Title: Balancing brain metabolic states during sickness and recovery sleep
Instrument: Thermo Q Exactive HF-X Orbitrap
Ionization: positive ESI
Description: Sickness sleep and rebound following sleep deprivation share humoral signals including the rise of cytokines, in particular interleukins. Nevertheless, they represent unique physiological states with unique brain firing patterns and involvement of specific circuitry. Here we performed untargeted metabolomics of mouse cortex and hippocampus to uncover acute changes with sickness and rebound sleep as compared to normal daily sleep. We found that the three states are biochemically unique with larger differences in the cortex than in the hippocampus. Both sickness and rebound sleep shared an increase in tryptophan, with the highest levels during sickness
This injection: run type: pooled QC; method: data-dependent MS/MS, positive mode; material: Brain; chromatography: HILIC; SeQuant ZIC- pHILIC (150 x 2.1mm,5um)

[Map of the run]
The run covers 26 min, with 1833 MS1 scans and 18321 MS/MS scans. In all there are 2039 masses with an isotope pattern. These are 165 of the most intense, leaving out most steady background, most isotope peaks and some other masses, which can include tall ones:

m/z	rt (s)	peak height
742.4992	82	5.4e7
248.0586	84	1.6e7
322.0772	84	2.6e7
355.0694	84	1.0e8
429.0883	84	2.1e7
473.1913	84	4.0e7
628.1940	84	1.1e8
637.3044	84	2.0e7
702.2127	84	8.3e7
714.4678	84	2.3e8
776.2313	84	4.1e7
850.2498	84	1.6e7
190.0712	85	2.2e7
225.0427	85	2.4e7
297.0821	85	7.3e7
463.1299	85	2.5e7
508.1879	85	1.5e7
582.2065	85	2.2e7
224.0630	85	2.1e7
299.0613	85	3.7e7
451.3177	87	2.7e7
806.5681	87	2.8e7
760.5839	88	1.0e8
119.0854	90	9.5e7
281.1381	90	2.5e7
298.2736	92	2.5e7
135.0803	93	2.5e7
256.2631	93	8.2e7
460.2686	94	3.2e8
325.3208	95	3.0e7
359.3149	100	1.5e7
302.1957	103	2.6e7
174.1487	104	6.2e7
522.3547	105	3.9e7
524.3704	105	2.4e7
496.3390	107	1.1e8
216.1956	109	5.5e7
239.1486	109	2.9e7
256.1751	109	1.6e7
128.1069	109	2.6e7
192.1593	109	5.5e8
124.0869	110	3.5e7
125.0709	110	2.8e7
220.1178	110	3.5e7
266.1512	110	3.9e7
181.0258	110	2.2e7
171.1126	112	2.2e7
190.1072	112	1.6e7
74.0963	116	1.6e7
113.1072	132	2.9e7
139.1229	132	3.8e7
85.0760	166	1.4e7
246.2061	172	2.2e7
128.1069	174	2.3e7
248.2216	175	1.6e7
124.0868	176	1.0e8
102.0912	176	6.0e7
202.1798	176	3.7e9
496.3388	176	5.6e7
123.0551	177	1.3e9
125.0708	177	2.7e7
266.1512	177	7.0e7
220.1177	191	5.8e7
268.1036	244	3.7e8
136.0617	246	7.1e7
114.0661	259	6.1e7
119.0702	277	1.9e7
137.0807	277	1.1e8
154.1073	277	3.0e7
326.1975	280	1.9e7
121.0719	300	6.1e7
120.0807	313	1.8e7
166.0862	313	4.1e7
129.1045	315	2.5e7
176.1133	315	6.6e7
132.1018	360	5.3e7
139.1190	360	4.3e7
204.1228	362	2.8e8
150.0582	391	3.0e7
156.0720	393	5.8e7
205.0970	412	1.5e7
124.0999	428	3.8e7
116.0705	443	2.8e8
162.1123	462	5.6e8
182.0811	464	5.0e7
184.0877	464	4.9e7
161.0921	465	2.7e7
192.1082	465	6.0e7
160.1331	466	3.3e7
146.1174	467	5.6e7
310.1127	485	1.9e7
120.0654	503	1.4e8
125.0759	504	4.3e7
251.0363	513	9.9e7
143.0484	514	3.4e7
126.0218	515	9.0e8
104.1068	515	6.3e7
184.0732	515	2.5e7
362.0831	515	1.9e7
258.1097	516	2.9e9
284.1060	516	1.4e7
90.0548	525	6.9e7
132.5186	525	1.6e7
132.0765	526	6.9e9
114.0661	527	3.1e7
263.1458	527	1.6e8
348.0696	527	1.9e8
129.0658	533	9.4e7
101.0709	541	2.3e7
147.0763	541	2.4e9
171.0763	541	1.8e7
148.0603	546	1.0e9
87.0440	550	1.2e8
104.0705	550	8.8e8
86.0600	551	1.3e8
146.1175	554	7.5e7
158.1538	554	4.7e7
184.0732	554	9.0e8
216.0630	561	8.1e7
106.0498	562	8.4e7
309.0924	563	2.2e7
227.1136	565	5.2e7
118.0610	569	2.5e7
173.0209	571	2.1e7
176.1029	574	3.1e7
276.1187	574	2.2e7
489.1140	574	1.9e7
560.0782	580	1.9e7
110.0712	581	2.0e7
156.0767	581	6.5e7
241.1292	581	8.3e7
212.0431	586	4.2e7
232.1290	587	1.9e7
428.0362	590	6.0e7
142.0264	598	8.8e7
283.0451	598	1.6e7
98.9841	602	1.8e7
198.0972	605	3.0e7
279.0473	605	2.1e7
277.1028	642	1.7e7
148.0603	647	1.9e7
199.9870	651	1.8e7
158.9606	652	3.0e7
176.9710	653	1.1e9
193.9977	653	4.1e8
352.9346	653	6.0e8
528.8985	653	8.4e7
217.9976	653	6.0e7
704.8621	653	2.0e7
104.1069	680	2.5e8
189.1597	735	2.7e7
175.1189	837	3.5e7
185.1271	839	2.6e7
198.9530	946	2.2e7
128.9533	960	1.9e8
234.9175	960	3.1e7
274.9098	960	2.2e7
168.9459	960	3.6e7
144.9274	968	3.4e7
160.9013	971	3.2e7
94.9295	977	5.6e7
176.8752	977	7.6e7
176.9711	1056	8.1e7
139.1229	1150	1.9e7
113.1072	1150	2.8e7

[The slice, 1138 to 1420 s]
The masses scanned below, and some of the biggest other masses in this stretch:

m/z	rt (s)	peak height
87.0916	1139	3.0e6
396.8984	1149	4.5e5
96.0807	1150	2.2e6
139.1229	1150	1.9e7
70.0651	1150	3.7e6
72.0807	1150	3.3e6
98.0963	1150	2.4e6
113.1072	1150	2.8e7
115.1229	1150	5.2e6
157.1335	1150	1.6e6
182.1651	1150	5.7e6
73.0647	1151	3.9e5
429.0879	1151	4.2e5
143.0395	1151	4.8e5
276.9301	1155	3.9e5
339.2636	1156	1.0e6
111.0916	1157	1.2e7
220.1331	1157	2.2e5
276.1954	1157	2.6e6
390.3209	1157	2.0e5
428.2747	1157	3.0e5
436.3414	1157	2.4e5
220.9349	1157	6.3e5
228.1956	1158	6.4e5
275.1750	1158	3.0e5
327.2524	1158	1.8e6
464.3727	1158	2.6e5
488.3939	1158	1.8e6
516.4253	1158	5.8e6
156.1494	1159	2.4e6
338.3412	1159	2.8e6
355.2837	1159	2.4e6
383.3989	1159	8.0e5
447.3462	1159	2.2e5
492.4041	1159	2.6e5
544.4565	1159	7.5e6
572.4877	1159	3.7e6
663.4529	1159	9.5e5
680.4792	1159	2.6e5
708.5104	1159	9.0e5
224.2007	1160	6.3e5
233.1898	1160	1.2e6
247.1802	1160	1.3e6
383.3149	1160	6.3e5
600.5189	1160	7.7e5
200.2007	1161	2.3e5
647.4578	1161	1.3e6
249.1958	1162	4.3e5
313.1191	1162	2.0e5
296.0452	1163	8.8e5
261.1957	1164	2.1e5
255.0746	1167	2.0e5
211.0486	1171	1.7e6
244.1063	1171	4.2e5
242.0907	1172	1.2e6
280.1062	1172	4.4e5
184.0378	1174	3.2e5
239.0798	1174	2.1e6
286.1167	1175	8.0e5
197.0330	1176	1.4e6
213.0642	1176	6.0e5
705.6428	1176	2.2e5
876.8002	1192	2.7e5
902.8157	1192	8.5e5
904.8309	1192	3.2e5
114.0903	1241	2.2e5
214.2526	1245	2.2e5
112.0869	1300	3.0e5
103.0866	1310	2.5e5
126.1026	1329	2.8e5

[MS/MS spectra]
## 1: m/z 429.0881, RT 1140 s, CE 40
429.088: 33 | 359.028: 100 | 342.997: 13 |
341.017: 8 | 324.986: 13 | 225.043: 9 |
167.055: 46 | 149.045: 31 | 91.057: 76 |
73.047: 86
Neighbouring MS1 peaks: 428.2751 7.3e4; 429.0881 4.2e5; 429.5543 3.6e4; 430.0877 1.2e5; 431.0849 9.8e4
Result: Reads as siloxane background ion.

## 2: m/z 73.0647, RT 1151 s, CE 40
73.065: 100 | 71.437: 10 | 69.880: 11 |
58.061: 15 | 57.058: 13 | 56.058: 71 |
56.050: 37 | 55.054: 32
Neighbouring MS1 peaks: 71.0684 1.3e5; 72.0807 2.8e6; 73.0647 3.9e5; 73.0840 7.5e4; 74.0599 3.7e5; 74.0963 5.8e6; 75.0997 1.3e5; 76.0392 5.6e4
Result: The ion is C4H9O+. May be an in-source fragment.

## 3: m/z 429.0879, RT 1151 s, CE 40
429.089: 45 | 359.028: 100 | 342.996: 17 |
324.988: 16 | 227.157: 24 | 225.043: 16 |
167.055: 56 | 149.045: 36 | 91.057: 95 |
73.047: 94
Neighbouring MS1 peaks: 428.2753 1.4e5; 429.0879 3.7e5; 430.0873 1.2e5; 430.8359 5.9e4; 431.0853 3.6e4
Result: Reads as siloxane background ion.

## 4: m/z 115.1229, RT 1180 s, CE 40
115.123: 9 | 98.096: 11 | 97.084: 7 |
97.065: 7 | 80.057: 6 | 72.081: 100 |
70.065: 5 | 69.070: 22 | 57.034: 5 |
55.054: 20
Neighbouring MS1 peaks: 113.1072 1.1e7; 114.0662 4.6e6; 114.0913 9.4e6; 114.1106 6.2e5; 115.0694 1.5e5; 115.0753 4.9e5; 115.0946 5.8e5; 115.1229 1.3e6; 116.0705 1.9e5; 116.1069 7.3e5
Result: C6H15N2+; most likely C6H14N2 as [M+H]+. No structure assigned. The spectrum may be mixed.
Annotated peaks: 115.123 C6H15N2+ precursor; 98.096 C6H12N+; 72.081 C4H10N+; 70.065 C4H8N+; 69.070 C5H9+; 55.054 C4H7+

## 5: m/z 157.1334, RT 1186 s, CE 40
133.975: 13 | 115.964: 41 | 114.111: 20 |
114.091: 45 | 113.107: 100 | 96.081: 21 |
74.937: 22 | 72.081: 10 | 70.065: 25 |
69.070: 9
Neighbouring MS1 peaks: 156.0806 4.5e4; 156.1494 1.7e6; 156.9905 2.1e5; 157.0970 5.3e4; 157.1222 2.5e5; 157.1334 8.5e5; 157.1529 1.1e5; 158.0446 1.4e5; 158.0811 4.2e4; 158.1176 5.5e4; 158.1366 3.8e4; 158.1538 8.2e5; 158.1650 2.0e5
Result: C8H17N2O+; most likely C8H16N2O as [M+H]+. No structure assigned.
Annotated peaks: 114.091 C6H12NO+; 113.107 C6H13N2+; 96.081 C6H10N+; 72.081 C4H10N+; 70.065 C4H8N+; 69.070 C5H9+

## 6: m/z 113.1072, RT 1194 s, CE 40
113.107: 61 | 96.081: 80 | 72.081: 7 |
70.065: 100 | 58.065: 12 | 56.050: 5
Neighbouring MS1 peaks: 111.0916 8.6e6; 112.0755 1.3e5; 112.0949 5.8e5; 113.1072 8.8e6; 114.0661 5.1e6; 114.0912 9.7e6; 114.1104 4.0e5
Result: The ion is C6H13N2+.
Annotated peaks: 113.107 C6H13N2+ precursor; 96.081 C6H10N+; 72.081 C4H10N+; 70.065 C4H8N+; 58.065 C3H8N+; 56.050 C3H6N+

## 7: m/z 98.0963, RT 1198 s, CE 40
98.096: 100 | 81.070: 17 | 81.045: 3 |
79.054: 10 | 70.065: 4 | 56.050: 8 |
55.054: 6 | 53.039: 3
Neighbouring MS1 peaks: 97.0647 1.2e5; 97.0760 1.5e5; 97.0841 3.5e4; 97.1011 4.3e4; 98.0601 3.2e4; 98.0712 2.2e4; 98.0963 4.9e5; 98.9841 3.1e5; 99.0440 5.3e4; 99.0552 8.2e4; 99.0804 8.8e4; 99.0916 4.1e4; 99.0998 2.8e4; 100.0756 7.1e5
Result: This mass peaks at the same time as that of scan 4, and together they fit one molecule, C6H14N2, as [M+H]+ there and [M+H-NH3]+ here. The ion is then C6H12N+.
Annotated peaks: 98.096 C6H12N+ precursor; 81.070 C6H9+; 70.065 C4H8N+; 56.050 C3H6N+; 55.054 C4H7+; 53.039 C4H5+

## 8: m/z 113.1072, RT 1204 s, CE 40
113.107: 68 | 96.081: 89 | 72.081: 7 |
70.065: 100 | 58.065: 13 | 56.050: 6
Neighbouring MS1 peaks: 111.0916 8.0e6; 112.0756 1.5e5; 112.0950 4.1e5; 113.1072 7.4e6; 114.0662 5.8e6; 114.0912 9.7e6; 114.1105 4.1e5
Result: The ion is C6H13N2+.
Annotated peaks: 113.107 C6H13N2+ precursor; 96.081 C6H10N+; 72.081 C4H10N+; 70.065 C4H8N+; 58.065 C3H8N+; 56.050 C3H6N+

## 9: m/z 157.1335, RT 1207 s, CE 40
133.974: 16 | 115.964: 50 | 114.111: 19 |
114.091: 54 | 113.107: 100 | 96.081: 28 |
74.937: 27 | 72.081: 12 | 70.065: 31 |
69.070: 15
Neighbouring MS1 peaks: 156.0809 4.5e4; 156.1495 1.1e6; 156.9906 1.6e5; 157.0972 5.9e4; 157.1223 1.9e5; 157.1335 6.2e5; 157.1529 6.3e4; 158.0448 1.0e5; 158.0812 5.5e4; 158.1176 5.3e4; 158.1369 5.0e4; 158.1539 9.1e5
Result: C8H17N2O+; most likely C8H16N2O as [M+H]+. No structure assigned.
Annotated peaks: 114.091 C6H12NO+; 113.107 C6H13N2+; 96.081 C6H10N+; 72.081 C4H10N+; 70.065 C4H8N+; 69.070 C5H9+

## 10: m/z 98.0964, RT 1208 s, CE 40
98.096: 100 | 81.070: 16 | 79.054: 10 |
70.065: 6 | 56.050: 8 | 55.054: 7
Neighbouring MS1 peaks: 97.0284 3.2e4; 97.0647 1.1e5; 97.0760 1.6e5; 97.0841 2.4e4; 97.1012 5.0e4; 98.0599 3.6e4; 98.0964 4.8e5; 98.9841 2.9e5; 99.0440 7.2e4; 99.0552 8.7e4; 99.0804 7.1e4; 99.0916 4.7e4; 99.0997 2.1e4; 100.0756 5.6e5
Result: This mass peaks at the same time as that of scan 4, and the two masses fit one molecule, C6H14N2, as [M+H]+ there and [M+H-NH3]+ here. So this ion is probably C6H12N+.
Annotated peaks: 98.096 C6H12N+ precursor; 81.070 C6H9+; 70.065 C4H8N+; 56.050 C3H6N+; 55.054 C4H7+

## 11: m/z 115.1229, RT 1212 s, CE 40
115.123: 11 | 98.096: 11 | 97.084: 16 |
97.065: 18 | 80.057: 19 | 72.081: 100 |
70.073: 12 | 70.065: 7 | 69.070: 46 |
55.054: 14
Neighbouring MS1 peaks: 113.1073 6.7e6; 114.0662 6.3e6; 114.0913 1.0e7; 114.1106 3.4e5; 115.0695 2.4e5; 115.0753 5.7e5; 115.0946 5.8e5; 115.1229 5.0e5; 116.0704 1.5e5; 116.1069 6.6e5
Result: C6H15N2+; most likely C6H14N2 as [M+H]+. No structure assigned. The spectrum may be mixed.
Annotated peaks: 115.123 C6H15N2+ precursor; 98.096 C6H12N+; 72.081 C4H10N+; 70.065 C4H8N+; 69.070 C5H9+; 55.054 C4H7+

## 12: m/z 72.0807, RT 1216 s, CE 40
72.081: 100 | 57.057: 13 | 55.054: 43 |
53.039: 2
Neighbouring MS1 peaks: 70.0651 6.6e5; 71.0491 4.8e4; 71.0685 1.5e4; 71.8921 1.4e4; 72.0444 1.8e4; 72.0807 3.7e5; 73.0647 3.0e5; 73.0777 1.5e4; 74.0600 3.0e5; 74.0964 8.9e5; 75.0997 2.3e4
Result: The ion is C4H10N+.
Annotated peaks: 72.081 C4H10N+ precursor; 55.054 C4H7+

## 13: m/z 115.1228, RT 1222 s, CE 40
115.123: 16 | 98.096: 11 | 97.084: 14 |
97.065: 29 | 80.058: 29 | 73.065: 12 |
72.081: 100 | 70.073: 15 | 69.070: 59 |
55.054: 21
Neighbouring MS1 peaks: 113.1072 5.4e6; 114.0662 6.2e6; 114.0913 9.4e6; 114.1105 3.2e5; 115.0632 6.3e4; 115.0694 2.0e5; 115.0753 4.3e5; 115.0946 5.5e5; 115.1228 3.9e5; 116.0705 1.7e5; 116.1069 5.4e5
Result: C6H15N2+; most likely C6H14N2 as [M+H]+. No structure assigned. The spectrum may be mixed.
Annotated peaks: 115.123 C6H15N2+ precursor; 98.096 C6H12N+; 72.081 C4H10N+; 69.070 C5H9+; 55.054 C4H7+

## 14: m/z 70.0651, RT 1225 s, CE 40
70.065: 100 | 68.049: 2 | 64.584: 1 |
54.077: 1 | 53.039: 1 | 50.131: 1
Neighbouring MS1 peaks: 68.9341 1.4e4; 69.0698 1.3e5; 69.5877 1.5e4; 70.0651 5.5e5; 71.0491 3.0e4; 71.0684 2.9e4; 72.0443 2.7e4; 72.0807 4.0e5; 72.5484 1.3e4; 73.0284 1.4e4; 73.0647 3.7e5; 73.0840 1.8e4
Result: The ion is C4H8N+.

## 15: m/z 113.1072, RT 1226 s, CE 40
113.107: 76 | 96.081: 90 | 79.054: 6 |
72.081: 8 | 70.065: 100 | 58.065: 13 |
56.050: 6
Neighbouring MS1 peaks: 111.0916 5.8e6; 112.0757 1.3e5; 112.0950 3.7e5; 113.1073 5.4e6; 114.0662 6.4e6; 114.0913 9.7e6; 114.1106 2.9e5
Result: The ion is C6H13N2+.
Annotated peaks: 113.107 C6H13N2+ precursor; 96.081 C6H10N+; 72.081 C4H10N+; 70.065 C4H8N+; 58.065 C3H8N+; 56.050 C3H6N+

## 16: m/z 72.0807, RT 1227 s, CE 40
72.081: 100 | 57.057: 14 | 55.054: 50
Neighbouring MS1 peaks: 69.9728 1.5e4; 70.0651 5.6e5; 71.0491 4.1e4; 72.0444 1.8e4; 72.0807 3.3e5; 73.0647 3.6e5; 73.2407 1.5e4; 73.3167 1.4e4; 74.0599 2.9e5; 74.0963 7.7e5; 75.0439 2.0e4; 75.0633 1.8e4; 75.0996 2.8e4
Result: The ion is C4H10N+.
Annotated peaks: 72.081 C4H10N+ precursor; 55.054 C4H7+

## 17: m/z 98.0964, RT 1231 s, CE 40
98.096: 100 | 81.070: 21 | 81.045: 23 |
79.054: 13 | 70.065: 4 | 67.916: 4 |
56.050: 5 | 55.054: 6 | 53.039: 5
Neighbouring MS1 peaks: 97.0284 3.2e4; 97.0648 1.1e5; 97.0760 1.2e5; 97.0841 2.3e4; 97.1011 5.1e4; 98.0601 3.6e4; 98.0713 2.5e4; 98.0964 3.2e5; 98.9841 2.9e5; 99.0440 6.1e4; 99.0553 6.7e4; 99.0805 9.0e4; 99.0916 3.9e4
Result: This mass peaks at the same time as that of scan 4, and the two masses fit one molecule, C6H14N2, as [M+H]+ there and [M+H-NH3]+ here. That would make the ion C6H12N+.
Annotated peaks: 98.096 C6H12N+ precursor; 81.070 C6H9+; 70.065 C4H8N+; 56.050 C3H6N+; 55.054 C4H7+; 53.039 C4H5+

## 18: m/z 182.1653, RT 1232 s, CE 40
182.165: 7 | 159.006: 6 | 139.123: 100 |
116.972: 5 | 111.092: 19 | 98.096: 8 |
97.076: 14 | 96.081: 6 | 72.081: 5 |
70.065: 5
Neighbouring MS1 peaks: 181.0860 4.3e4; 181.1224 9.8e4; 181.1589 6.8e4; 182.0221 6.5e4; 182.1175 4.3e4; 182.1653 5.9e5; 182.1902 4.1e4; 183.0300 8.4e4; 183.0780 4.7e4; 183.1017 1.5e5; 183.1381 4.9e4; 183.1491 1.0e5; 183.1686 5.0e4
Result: C10H20N3+; most likely C10H19N3 as [M+H]+. No structure assigned.
Annotated peaks: 182.165 C10H20N3+ precursor; 139.123 C8H15N2+; 111.092 C6H11N2+; 98.096 C6H12N+; 97.076 C5H9N2+; 96.081 C6H10N+; 72.081 C4H10N+; 70.065 C4H8N+

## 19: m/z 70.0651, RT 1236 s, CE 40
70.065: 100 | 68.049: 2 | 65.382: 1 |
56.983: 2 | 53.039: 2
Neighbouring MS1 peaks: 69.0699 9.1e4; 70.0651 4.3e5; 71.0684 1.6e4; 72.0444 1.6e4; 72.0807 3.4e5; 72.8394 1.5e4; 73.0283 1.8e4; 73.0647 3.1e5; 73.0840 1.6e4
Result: The ion is C4H8N+.

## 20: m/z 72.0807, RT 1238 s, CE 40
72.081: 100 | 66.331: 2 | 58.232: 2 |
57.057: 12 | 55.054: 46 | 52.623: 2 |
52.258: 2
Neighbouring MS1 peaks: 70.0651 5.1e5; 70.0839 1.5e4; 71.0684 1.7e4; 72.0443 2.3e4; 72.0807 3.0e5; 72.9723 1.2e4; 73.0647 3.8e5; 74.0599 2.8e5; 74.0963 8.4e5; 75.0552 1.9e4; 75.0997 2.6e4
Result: The ion is C4H10N+.
Annotated peaks: 72.081 C4H10N+ precursor; 55.054 C4H7+

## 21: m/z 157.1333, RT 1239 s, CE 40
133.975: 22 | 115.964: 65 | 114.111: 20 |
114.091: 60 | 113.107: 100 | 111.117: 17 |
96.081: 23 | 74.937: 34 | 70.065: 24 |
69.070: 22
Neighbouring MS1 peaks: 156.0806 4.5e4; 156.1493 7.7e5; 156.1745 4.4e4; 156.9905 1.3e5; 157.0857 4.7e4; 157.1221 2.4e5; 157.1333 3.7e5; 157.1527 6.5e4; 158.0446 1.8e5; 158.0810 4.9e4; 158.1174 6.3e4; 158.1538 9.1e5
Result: C8H17N2O+; most likely C8H16N2O as [M+H]+. No structure assigned. The spectrum may be mixed.
Annotated peaks: 114.091 C6H12NO+; 113.107 C6H13N2+; 96.081 C6H10N+; 70.065 C4H8N+; 69.070 C5H9+

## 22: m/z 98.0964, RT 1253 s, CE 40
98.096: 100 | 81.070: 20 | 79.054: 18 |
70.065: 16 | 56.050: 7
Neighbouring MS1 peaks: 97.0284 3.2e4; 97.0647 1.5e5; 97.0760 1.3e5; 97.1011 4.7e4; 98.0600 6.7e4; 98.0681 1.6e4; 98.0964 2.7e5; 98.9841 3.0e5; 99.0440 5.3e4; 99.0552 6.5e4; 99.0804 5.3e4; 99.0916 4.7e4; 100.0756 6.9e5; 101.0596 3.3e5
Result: This mass peaks at the same time as that of scan 4, and the two masses fit one molecule, C6H14N2, as [M+H]+ there and [M+H-NH3]+ here. The ion is then C6H12N+.
Annotated peaks: 98.096 C6H12N+ precursor; 81.070 C6H9+; 70.065 C4H8N+; 56.050 C3H6N+
Possible structures (probability): 2-aminocyclohexanol, NC1CCCCC1O as [M+H-H2O]+: 5%; 2,3,4,7-tetrahydro-1H-azepine, C1=CCNCCC1 as [M+H]+: 4%; 6-methyl-2,3,4,5-tetrahydropyridine, CC1=NCCCC1 as [M+H]+: 3%; none of these: 88%

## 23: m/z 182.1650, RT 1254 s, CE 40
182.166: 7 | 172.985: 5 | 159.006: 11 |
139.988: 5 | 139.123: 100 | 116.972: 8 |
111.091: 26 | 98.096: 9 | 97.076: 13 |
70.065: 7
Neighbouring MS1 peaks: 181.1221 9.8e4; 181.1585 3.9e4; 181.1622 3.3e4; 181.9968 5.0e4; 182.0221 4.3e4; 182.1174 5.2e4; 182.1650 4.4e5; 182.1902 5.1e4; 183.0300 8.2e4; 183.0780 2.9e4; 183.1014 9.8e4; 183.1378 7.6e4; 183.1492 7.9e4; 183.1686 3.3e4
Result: C10H20N3+; most likely C10H19N3 as [M+H]+. No structure assigned.
Annotated peaks: 182.166 C10H20N3+ precursor; 139.123 C8H15N2+; 111.091 C6H11N2+; 98.096 C6H12N+; 97.076 C5H9N2+; 70.065 C4H8N+

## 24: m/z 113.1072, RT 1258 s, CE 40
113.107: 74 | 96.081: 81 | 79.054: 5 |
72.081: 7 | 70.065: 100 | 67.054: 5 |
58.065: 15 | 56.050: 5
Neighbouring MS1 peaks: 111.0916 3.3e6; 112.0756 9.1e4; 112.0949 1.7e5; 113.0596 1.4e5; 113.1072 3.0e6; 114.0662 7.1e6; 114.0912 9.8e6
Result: The ion is C6H13N2+.
Annotated peaks: 113.107 C6H13N2+ precursor; 96.081 C6H10N+; 72.081 C4H10N+; 70.065 C4H8N+; 67.054 C5H7+; 58.065 C3H8N+; 56.050 C3H6N+

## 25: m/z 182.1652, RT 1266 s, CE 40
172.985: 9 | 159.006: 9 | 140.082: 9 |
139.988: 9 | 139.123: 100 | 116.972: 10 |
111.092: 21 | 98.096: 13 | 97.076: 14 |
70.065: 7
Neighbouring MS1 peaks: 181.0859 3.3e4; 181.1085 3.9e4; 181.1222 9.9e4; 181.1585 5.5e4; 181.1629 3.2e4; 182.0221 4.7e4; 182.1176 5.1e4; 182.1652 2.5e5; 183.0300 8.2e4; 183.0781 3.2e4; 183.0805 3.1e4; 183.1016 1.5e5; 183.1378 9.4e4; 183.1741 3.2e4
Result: C10H20N3+; most likely C10H19N3 as [M+H]+. No structure assigned.
Annotated peaks: 139.123 C8H15N2+; 111.092 C6H11N2+; 98.096 C6H12N+; 97.076 C5H9N2+; 70.065 C4H8N+

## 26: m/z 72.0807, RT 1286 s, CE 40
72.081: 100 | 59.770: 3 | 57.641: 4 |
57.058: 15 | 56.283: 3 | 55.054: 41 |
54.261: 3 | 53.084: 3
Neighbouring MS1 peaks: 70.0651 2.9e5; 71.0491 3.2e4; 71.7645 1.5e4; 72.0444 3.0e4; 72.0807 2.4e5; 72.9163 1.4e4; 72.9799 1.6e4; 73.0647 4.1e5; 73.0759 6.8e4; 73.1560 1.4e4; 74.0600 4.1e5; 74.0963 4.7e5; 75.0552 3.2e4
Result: C4H10N+; most likely C4H9N as [M+H]+. No structure assigned.
Annotated peaks: 72.081 C4H10N+ precursor; 55.054 C4H7+
Possible structures for C4H9N [M+H]+ (probability): Pyrrolidine, C1CCNC1: 15%; none of these: 85%

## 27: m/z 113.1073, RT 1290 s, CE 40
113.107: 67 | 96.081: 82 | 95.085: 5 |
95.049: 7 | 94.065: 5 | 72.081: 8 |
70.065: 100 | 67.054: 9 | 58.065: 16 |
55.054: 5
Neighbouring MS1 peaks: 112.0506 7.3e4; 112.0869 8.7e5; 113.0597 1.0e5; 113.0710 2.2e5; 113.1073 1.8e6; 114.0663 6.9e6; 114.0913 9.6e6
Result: The ion is C6H13N2+.
Annotated peaks: 113.107 C6H13N2+ precursor; 96.081 C6H10N+; 72.081 C4H10N+; 70.065 C4H8N+; 67.054 C5H7+; 58.065 C3H8N+; 55.054 C4H7+

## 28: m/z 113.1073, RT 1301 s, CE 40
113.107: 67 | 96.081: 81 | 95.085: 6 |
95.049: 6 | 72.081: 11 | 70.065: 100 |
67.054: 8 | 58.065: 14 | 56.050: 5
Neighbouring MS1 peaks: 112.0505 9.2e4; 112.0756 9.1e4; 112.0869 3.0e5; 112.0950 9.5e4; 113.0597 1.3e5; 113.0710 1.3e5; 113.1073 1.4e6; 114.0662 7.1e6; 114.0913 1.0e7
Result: The ion is C6H13N2+.
Annotated peaks: 113.107 C6H13N2+ precursor; 96.081 C6H10N+; 72.081 C4H10N+; 70.065 C4H8N+; 67.054 C5H7+; 58.065 C3H8N+; 56.050 C3H6N+

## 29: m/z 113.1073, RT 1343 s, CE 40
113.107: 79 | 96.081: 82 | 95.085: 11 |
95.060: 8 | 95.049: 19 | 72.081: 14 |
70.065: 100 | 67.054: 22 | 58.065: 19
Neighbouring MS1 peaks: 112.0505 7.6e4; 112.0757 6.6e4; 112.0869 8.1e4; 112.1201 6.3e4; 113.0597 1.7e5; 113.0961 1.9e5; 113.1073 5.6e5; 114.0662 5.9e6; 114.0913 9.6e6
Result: The ion is C6H13N2+.
Annotated peaks: 113.107 C6H13N2+ precursor; 96.081 C6H10N+; 72.081 C4H10N+; 70.065 C4H8N+; 67.054 C5H7+; 58.065 C3H8N+

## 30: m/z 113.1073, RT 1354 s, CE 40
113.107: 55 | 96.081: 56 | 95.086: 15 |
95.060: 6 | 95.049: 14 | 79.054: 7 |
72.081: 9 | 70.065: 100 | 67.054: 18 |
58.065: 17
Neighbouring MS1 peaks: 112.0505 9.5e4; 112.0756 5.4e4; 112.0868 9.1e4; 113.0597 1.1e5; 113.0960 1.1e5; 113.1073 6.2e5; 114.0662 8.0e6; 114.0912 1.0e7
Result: The ion is C6H13N2+.
Annotated peaks: 113.107 C6H13N2+ precursor; 96.081 C6H10N+; 72.081 C4H10N+; 70.065 C4H8N+; 67.054 C5H7+; 58.065 C3H8N+

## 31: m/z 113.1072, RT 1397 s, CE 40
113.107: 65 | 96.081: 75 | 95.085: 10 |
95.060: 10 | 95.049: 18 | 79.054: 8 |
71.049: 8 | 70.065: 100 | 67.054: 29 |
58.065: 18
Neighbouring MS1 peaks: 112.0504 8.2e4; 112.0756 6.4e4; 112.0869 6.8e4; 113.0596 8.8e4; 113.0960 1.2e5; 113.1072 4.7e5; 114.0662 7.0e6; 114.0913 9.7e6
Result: C6H13N2+; most likely C6H12N2 as [M+H]+. No structure assigned.
Annotated peaks: 113.107 C6H13N2+ precursor; 96.081 C6H10N+; 70.065 C4H8N+; 67.054 C5H7+; 58.065 C3H8N+

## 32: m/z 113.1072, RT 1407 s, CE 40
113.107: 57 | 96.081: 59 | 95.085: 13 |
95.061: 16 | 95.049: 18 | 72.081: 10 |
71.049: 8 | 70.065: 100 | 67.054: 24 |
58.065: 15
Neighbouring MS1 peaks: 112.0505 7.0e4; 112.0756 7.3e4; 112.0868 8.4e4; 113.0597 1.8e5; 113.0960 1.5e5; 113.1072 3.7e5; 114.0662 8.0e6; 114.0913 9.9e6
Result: Tentative formulas, best first: C6H13N2+ 0.94. Top candidate: [M+H]+ of C6H12N2. Under C6H13N2+: peaks explained: 96.081 C6H10N+, 72.081 C4H10N+, 70.065 C4H8N+, 67.054 C5H7+, 58.065 C3H8N+. Precursor loses NH3 to 96.081. The spectrum may be mixed.

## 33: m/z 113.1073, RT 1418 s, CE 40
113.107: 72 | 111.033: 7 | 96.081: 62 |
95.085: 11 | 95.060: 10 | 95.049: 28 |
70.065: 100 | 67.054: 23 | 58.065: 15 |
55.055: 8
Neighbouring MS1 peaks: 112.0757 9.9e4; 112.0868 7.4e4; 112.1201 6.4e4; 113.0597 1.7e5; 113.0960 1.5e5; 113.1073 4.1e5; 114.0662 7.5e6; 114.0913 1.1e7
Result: Tentative formulas, best first: C6H13N2+ 0.90. Top candidate: [M+H]+ of C6H12N2. Under C6H13N2+: fragments: 96.081 C6H10N+, 70.065 C4H8N+, 67.054 C5H7+, 58.065 C3H8N+, 55.055 C4H7+. Precursor loses NH3 to 96.081. The spectrum may be mixed.

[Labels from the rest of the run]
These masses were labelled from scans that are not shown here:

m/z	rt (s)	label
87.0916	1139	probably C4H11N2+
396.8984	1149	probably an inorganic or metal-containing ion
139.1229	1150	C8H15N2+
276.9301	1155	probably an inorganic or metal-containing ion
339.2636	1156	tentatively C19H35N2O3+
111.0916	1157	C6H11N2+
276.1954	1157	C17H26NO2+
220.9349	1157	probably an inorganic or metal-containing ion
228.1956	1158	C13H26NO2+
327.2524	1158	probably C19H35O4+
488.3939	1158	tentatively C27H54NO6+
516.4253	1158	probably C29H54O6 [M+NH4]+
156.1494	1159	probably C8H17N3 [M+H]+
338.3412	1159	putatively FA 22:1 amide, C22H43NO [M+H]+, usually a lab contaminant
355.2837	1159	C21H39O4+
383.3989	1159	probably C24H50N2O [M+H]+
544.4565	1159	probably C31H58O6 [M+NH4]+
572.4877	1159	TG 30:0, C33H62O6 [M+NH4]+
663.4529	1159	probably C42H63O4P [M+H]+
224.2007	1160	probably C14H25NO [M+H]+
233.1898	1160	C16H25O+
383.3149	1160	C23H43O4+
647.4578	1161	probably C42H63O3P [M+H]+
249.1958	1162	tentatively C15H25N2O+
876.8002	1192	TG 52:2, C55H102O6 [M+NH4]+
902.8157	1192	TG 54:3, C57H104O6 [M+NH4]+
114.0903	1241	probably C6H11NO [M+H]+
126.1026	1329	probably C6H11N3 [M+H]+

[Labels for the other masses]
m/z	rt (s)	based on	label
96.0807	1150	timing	probably [M+H-NH3]+ of the molecule that gives 113.1072 (C6H12N2)
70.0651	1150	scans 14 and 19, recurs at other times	probably C4H8N+ (perhaps background, or a peak's tail)
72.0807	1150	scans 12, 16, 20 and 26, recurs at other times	probably C4H9N [M+H]+ (perhaps background, or a peak's tail)
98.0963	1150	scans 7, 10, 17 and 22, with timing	probably [M+H-NH3]+ of the molecule that gives 115.1229 (C6H14N2)
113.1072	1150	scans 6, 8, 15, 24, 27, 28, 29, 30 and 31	probably C6H12N2 [M+H]+
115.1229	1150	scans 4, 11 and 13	probably C6H14N2 [M+H]+ (the spectrum may be mixed)
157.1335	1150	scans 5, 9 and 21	probably C8H16N2O [M+H]+
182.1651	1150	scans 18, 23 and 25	probably C10H19N3 [M+H]+
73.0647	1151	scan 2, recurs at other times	probably C4H9O+ (perhaps background, or a peak's tail)
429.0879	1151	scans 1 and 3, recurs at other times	probably a siloxane background ion (perhaps background, or a peak's tail)
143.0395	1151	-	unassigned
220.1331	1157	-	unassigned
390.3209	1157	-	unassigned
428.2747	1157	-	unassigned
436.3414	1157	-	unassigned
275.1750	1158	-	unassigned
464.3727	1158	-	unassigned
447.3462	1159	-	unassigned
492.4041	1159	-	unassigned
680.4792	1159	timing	probably [M+NH4]+ of the molecule that gives 663.4529 (C42H63O4P)
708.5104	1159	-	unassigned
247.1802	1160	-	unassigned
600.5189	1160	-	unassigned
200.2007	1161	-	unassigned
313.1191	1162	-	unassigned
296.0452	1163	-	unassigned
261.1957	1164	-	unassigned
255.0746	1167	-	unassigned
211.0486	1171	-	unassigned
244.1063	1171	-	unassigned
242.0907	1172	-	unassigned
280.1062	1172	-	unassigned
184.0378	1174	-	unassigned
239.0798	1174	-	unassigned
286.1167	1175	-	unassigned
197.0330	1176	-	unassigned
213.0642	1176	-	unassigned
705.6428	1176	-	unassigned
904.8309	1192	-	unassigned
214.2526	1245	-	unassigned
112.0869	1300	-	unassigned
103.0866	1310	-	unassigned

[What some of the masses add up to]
- At 1150 s, 2 masses probably come from one molecule, C6H12N2: 113.1072 [M+H]+ and 96.0807 [M+H-NH3]+.
- At 1150 s, 2 masses probably come from one molecule, C6H14N2: 115.1229 [M+H]+ and 98.0963 [M+H-NH3]+.
- At 1159 s, 2 masses probably come from one molecule, C42H63O4P: 663.4529 [M+H]+ and 680.4792 [M+NH4]+.